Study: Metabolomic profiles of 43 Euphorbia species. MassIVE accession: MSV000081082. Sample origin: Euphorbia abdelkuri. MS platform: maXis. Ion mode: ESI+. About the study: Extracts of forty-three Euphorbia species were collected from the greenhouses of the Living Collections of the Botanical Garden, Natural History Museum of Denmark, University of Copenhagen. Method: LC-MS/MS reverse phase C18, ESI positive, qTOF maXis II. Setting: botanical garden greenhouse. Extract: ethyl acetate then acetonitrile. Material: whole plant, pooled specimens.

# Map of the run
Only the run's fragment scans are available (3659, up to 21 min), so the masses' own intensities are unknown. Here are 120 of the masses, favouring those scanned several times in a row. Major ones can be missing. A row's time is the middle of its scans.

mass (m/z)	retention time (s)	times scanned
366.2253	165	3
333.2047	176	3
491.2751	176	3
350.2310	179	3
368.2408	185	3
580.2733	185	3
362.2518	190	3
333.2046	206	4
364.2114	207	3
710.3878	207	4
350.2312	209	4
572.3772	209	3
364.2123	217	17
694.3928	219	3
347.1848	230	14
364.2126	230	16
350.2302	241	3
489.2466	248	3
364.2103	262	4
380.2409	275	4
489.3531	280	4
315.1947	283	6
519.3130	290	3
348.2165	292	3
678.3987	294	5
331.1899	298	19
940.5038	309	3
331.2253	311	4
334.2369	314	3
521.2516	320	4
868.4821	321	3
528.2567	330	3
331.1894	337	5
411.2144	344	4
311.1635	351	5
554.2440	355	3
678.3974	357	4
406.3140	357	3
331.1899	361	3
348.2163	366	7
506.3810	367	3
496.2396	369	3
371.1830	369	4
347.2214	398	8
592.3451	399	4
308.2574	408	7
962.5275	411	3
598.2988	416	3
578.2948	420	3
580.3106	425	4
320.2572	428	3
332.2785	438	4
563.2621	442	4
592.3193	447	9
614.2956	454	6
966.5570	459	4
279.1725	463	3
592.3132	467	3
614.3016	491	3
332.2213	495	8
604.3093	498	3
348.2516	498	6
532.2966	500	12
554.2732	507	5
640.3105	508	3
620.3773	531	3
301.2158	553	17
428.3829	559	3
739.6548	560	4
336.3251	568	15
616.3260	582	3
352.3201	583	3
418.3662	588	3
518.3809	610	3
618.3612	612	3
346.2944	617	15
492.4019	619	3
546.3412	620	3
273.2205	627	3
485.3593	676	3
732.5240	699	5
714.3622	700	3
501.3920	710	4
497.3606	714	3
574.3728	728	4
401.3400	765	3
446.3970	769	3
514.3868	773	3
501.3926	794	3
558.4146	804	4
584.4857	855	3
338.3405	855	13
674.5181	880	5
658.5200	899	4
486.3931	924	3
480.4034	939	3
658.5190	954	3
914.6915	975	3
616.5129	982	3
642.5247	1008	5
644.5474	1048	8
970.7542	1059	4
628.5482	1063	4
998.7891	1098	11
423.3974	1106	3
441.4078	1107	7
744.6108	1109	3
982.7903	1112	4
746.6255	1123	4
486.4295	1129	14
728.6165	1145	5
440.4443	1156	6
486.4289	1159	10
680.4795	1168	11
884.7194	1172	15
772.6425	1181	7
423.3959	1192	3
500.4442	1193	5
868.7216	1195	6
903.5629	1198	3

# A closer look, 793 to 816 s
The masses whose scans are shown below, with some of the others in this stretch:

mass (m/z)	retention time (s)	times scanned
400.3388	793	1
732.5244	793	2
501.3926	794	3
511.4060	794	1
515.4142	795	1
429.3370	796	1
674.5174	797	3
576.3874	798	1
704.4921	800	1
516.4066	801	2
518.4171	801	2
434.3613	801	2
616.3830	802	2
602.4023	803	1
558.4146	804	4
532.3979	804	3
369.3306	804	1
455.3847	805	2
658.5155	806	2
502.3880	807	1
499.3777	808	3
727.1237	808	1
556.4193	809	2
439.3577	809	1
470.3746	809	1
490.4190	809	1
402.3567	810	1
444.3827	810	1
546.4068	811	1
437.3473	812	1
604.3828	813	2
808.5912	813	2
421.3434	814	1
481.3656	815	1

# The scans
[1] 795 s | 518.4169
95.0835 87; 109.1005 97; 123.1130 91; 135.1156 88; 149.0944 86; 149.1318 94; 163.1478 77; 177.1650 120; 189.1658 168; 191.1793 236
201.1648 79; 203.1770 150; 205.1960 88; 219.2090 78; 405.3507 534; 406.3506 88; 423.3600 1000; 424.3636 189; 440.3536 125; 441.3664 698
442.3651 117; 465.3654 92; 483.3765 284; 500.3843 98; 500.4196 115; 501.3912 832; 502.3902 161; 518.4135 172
The ion is C32H56NO4+. This scan alone may not settle the call. Confidence 0.91.
Peaks: 518.4135 C32H56NO4+ precursor; 501.3912 C32H53O4+ loss of NH3; 442.3651 C29H48NO2+ loss of C3H8O2; 423.3600 C30H47O+; 405.3507 C30H45+; 219.2090 C16H27+; 163.1478 C12H19+; 149.0944 C10H13O+; 135.1156 C10H15+; 109.1005 C8H13+

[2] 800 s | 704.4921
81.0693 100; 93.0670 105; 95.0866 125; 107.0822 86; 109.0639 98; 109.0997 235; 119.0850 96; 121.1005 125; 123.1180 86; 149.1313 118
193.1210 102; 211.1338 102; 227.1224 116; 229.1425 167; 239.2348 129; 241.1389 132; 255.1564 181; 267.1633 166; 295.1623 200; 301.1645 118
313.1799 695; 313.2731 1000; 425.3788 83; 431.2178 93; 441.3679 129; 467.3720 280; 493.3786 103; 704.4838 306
Low-mass fragments fit 119.0850 C9H11+, 109.0639 C7H9O+, 81.0693 C6H9+.

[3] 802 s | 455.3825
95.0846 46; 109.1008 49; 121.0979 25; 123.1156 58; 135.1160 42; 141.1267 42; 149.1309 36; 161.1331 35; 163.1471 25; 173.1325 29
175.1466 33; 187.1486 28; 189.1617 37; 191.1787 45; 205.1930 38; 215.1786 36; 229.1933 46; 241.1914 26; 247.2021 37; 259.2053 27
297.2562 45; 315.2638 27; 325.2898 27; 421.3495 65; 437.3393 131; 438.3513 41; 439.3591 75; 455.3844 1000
Low-mass fragments fit 163.1471 C12H19+, 141.1267 C9H17O+, 135.1160 C10H15+, 123.1156 C9H15+, 109.1008 C8H13+, 95.0846 C7H11+.

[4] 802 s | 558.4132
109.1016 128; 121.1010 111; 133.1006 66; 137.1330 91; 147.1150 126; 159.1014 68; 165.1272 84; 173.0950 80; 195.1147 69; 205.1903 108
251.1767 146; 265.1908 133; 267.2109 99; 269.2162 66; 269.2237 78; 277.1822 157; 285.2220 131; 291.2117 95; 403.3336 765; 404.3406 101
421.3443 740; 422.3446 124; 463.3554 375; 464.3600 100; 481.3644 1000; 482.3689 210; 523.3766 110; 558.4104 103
Losses from the precursor: H2O + NH3 to 523.3766. Low-mass fragments fit 133.1006 C10H13+.

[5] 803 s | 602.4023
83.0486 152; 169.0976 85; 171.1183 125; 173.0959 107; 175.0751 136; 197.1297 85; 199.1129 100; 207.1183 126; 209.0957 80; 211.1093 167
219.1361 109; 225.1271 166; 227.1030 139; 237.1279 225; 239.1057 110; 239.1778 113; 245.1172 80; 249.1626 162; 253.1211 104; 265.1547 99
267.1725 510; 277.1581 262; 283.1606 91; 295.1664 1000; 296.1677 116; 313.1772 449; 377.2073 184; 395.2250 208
Ion formula probably C35H56NO7+. Confidence 0.61.
Peaks: 313.1772 C20H25O3+; 295.1664 C20H23O2+; 277.1581 C20H21O+; 267.1725 C19H23O+; 253.1211 C17H17O2+; 249.1626 C19H21+; 239.1778 C18H23+; 239.1057 C16H15O2+; 219.1361 C14H19O2+; 209.0957 C15H13O+; 175.0751 C11H11O2+; 173.0959 C12H13O+; 83.0486 C5H7O+

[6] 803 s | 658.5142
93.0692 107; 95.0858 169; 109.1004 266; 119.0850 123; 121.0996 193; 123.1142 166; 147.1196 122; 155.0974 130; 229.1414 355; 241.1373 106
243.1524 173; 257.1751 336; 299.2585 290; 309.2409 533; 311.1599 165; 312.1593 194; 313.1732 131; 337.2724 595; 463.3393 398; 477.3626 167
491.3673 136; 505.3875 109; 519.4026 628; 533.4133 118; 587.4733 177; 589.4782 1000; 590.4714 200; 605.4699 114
Low-mass fragments fit 119.0850 C9H11+, 109.1004 C8H13+, 93.0692 C7H9+.

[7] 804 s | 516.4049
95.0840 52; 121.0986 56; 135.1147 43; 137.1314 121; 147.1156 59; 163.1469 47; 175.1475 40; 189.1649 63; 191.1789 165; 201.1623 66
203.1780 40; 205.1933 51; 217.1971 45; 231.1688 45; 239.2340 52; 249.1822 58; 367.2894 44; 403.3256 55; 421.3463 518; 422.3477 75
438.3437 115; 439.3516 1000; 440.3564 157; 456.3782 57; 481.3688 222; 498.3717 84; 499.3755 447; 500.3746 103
Losses from the precursor: H2O + NH3 to 481.3688. Low-mass fragments fit 147.1156 C11H15+, 137.1314 C10H17+.

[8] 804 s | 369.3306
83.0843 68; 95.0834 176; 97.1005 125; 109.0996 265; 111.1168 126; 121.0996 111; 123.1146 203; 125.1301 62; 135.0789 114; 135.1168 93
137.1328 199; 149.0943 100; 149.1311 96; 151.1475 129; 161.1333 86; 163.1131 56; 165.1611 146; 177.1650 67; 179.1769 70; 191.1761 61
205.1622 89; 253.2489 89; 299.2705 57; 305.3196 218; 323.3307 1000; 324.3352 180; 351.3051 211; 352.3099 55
Low-mass fragments fit 151.1475 C11H19+, 111.1168 C8H15+, 97.1005 C7H13+, 83.0843 C6H11+.

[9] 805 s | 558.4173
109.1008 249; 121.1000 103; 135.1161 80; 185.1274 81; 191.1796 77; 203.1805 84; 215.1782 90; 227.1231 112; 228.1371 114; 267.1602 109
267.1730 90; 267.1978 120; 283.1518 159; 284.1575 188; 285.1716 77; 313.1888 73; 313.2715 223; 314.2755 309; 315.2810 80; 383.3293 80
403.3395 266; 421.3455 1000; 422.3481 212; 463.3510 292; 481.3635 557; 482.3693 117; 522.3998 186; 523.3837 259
Low-mass fragments fit 135.1161 C10H15+, 109.1008 C8H13+.

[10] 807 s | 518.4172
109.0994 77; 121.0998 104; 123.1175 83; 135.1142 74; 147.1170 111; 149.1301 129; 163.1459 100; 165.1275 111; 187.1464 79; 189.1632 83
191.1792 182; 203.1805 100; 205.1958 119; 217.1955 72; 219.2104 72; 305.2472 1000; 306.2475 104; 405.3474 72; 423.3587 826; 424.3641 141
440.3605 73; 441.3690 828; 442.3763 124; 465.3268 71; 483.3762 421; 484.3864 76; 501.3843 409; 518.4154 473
The ion is C32H56NO4+. This scan alone may not settle the call.

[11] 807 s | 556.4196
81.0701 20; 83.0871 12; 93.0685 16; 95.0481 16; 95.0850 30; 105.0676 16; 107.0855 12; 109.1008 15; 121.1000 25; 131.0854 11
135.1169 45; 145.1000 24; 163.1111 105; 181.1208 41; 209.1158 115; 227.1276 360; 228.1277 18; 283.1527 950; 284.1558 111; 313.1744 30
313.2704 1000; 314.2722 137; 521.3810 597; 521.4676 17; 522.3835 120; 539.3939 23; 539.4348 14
Ion formula probably C31H58NO7+.
Peaks: 521.3810 C31H53O6+ loss of H2O + NH3; 313.2704 C19H37O3+; 283.1527 C15H23O5+; 209.1158 C12H17O3+; 181.1208 C11H17O2+; 163.1111 C11H15O+; 135.1169 C10H15+

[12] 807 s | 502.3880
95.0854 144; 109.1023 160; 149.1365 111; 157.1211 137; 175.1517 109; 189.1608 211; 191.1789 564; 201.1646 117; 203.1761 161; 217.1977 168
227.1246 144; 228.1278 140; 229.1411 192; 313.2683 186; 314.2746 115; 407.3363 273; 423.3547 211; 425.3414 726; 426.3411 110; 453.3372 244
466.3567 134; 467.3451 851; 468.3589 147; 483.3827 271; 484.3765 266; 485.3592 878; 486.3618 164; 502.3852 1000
Ion formula probably C31H52NO4+.

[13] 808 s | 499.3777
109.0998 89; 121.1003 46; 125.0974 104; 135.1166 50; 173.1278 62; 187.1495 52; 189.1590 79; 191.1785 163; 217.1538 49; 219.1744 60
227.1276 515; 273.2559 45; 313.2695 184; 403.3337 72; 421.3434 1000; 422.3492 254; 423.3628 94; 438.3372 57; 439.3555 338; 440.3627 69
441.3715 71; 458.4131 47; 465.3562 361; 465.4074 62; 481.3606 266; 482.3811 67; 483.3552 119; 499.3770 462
Ion formula probably C32H51O4+. This scan alone may not settle the call.

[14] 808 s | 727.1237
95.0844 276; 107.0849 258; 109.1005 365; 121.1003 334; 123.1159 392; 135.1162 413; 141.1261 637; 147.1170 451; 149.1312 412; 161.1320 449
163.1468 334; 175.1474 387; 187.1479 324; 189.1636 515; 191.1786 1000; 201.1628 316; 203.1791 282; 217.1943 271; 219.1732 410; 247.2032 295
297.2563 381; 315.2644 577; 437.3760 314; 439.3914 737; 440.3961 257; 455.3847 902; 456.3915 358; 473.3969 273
Low-mass fragments fit 163.1468 C12H19+, 161.1320 C12H17+, 135.1162 C10H15+, 123.1159 C9H15+, 109.1005 C8H13+, 107.0849 C8H11+, 95.0844 C7H11+.

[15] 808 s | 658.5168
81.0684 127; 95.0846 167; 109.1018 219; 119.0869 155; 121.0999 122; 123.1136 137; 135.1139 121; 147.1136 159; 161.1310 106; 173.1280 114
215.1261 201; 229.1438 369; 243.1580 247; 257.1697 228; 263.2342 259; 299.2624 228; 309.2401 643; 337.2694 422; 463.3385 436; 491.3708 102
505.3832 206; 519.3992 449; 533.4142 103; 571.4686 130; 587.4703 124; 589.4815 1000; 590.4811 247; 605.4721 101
Low-mass fragments fit 161.1310 C12H17+, 95.0846 C7H11+.

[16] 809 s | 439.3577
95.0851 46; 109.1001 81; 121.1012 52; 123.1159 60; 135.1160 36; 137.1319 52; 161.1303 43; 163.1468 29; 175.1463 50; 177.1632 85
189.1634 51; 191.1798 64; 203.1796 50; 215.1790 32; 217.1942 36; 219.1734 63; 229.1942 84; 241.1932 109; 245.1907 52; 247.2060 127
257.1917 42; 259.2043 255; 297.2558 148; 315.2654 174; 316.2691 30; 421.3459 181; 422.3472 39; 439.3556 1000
Losses from the precursor: H2O to 421.3459. Candidate ion formulas, none certain: C27H51O2S+, score 0.58. Under C27H51O2S+: assigned product ions: 421.3459 C27H49OS+, 257.1917 C15H29OS+, 245.1907 C14H29OS+, 241.1932 C18H25+, 229.1942 C17H25+, 219.1734 C15H23O+, 217.1942 C16H25+, 215.1790 C16H23+, 189.1634 C14H21+, 177.1632 C13H21+, 175.1463 C13H19+, 163.1468 C12H19+, 137.1319 C10H17+, 135.1160 C10H15+, 123.1159 C9H15+, 109.1001 C8H13+, 95.0851 C7H11+.

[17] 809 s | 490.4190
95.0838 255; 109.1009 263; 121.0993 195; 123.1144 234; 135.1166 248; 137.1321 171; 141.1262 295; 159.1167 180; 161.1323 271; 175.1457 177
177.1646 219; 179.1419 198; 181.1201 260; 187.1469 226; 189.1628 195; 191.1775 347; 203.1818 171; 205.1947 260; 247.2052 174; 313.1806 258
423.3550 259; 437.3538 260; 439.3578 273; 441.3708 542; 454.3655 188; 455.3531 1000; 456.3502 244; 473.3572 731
Low-mass fragments fit 137.1321 C10H17+, 135.1166 C10H15+, 109.1009 C8H13+.

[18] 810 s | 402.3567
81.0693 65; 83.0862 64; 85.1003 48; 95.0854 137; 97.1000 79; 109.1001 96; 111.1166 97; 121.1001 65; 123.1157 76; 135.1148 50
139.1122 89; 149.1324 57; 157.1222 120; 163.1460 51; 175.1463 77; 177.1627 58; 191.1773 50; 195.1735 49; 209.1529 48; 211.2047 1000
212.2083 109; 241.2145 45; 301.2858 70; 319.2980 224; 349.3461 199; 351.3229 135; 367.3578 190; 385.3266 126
Tentatively 3-hydroxy nonanoic acid-C14:0, CCCCCCCCCCCCCC(=O)OC(CCCCCC)CC(=O)O or a related isomer (C23H44O4, [M+NH4]+). Confidence 0.57.
Structure candidates for C23H44O4 [M+NH4]+, most likely first: 3-hydroxy nonanoic acid-C14:0, CCCCCCCCCCCCCC(=O)OC(CCCCCC)CC(=O)O (0.21); 5-tetradecanoyloxynonanoic acid, CCCCCCCCCCCCCC(=O)OC(CCCC)CCCC(=O)O (0.06); 9-butanoyloxynonadecanoic acid, CCCCCCCCCCC(CCCCCCCC(=O)O)OC(=O)CCC (0.04); 9-hexanoyloxyheptadecanoic acid, CCCCCCCCC(CCCCCCCC(=O)O)OC(=O)CCCCC (0.04); not listed (0.65)
Peaks: 319.2980 C22H39O+; 301.2858 C22H37+; 241.2145 C15H29O2+; 211.2047 C14H27O+; 209.1529 C13H21O2+; 195.1735 C13H23O+; 177.1627 C13H21+; 175.1463 C13H19+; 157.1222 C9H17O2+; 123.1157 C9H15+; 111.1166 C8H15+; 109.1001 C8H13+; 97.1000 C7H13+; 95.0854 C7H11+; 85.1003 C6H13+; 81.0693 C6H9+

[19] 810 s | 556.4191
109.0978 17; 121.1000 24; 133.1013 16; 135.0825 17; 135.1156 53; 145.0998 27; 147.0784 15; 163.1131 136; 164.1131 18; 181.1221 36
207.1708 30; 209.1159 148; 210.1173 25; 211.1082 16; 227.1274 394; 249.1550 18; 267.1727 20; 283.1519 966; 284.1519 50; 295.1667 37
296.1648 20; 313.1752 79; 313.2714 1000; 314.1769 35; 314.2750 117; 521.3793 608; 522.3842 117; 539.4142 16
Ion formula probably C31H58NO7+.
Peaks: 521.3793 C31H53O6+ loss of H2O + NH3; 313.2714 C19H37O3+; 283.1519 C15H23O5+; 209.1159 C12H17O3+; 135.1156 C10H15+

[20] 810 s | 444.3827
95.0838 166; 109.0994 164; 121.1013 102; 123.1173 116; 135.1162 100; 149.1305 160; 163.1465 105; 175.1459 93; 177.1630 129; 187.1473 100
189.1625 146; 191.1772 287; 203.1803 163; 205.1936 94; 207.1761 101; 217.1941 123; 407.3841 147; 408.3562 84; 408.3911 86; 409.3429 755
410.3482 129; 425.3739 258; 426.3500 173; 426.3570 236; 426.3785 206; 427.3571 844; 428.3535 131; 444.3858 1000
Low-mass fragments fit 163.1465 C12H19+, 135.1162 C10H15+.

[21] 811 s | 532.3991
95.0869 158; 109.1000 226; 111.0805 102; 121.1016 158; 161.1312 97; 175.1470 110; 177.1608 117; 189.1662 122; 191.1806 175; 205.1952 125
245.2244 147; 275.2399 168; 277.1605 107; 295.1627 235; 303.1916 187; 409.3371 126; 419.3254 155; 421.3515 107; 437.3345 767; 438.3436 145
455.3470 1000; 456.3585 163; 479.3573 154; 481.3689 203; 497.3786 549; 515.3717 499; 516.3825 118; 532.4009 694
Losses from the precursor: NH3 to 515.3717. Low-mass fragments fit 161.1312 C12H17+, 109.1000 C8H13+.

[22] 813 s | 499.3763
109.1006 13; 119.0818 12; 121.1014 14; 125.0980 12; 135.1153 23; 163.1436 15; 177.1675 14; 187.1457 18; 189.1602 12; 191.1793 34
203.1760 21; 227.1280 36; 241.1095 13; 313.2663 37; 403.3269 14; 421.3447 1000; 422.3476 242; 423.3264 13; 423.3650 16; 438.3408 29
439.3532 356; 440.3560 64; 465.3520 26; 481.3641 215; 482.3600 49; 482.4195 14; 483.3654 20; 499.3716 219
Losses from the precursor: H2O to 481.3641, C2H4O2 to 439.3532. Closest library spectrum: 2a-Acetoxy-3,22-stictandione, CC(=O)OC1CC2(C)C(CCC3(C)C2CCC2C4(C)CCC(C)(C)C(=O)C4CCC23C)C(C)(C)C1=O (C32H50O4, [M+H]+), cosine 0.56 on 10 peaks; too weak to name it.

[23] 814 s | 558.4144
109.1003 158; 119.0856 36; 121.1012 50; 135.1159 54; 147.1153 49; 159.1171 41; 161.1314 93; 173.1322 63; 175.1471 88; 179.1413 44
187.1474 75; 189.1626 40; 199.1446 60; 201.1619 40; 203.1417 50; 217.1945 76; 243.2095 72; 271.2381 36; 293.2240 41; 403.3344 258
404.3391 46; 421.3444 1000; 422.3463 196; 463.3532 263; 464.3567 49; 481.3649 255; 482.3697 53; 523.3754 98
Ion formula probably C34H56NO5+. Confidence 0.69.
Peaks: 523.3754 C34H51O4+ loss of H2O + NH3; 481.3649 C32H49O3+ loss of C2H7NO2; 463.3532 C32H47O2+; 421.3444 C30H45O+; 293.2240 C22H29+; 243.2095 C18H27+; 217.1945 C16H25+; 203.1417 C14H19O+; 187.1474 C14H19+; 179.1413 C12H19O+; 175.1471 C13H19+; 173.1322 C13H17+; 161.1314 C12H17+; 147.1153 C11H15+; 135.1159 C10H15+; 109.1003 C8H13+

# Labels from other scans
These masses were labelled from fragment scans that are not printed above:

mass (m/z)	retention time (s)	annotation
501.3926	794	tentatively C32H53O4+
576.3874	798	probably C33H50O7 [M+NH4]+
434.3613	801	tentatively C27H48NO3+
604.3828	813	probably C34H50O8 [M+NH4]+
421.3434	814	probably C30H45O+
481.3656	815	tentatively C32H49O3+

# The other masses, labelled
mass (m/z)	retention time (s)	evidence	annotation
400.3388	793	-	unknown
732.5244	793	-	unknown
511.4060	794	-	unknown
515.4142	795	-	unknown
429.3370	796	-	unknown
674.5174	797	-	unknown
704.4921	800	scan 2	unknown
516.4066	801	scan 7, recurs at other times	unknown (perhaps background, or a peak's tail)
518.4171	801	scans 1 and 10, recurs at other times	probably C32H56NO4+ (perhaps background, or a peak's tail)
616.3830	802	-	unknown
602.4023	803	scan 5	tentatively C35H56NO7+
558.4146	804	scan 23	tentatively C34H56NO5+
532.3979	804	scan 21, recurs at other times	unknown (perhaps background, or a peak's tail)
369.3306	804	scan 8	unknown
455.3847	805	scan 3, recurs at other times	unknown (perhaps background, or a peak's tail)
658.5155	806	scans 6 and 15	unknown
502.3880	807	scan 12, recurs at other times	tentatively C31H52NO4+ (perhaps background, or a peak's tail)
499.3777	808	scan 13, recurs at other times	tentatively C32H51O4+ (perhaps background, or a peak's tail)
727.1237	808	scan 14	unknown
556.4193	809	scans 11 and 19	tentatively C31H58NO7+
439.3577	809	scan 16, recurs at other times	unknown (perhaps background, or a peak's tail)
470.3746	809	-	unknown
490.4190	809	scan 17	unknown
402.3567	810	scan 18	tentatively 3-hydroxy nonanoic acid-C14:0 or an isomer, C23H44O4 [M+NH4]+
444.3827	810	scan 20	unknown
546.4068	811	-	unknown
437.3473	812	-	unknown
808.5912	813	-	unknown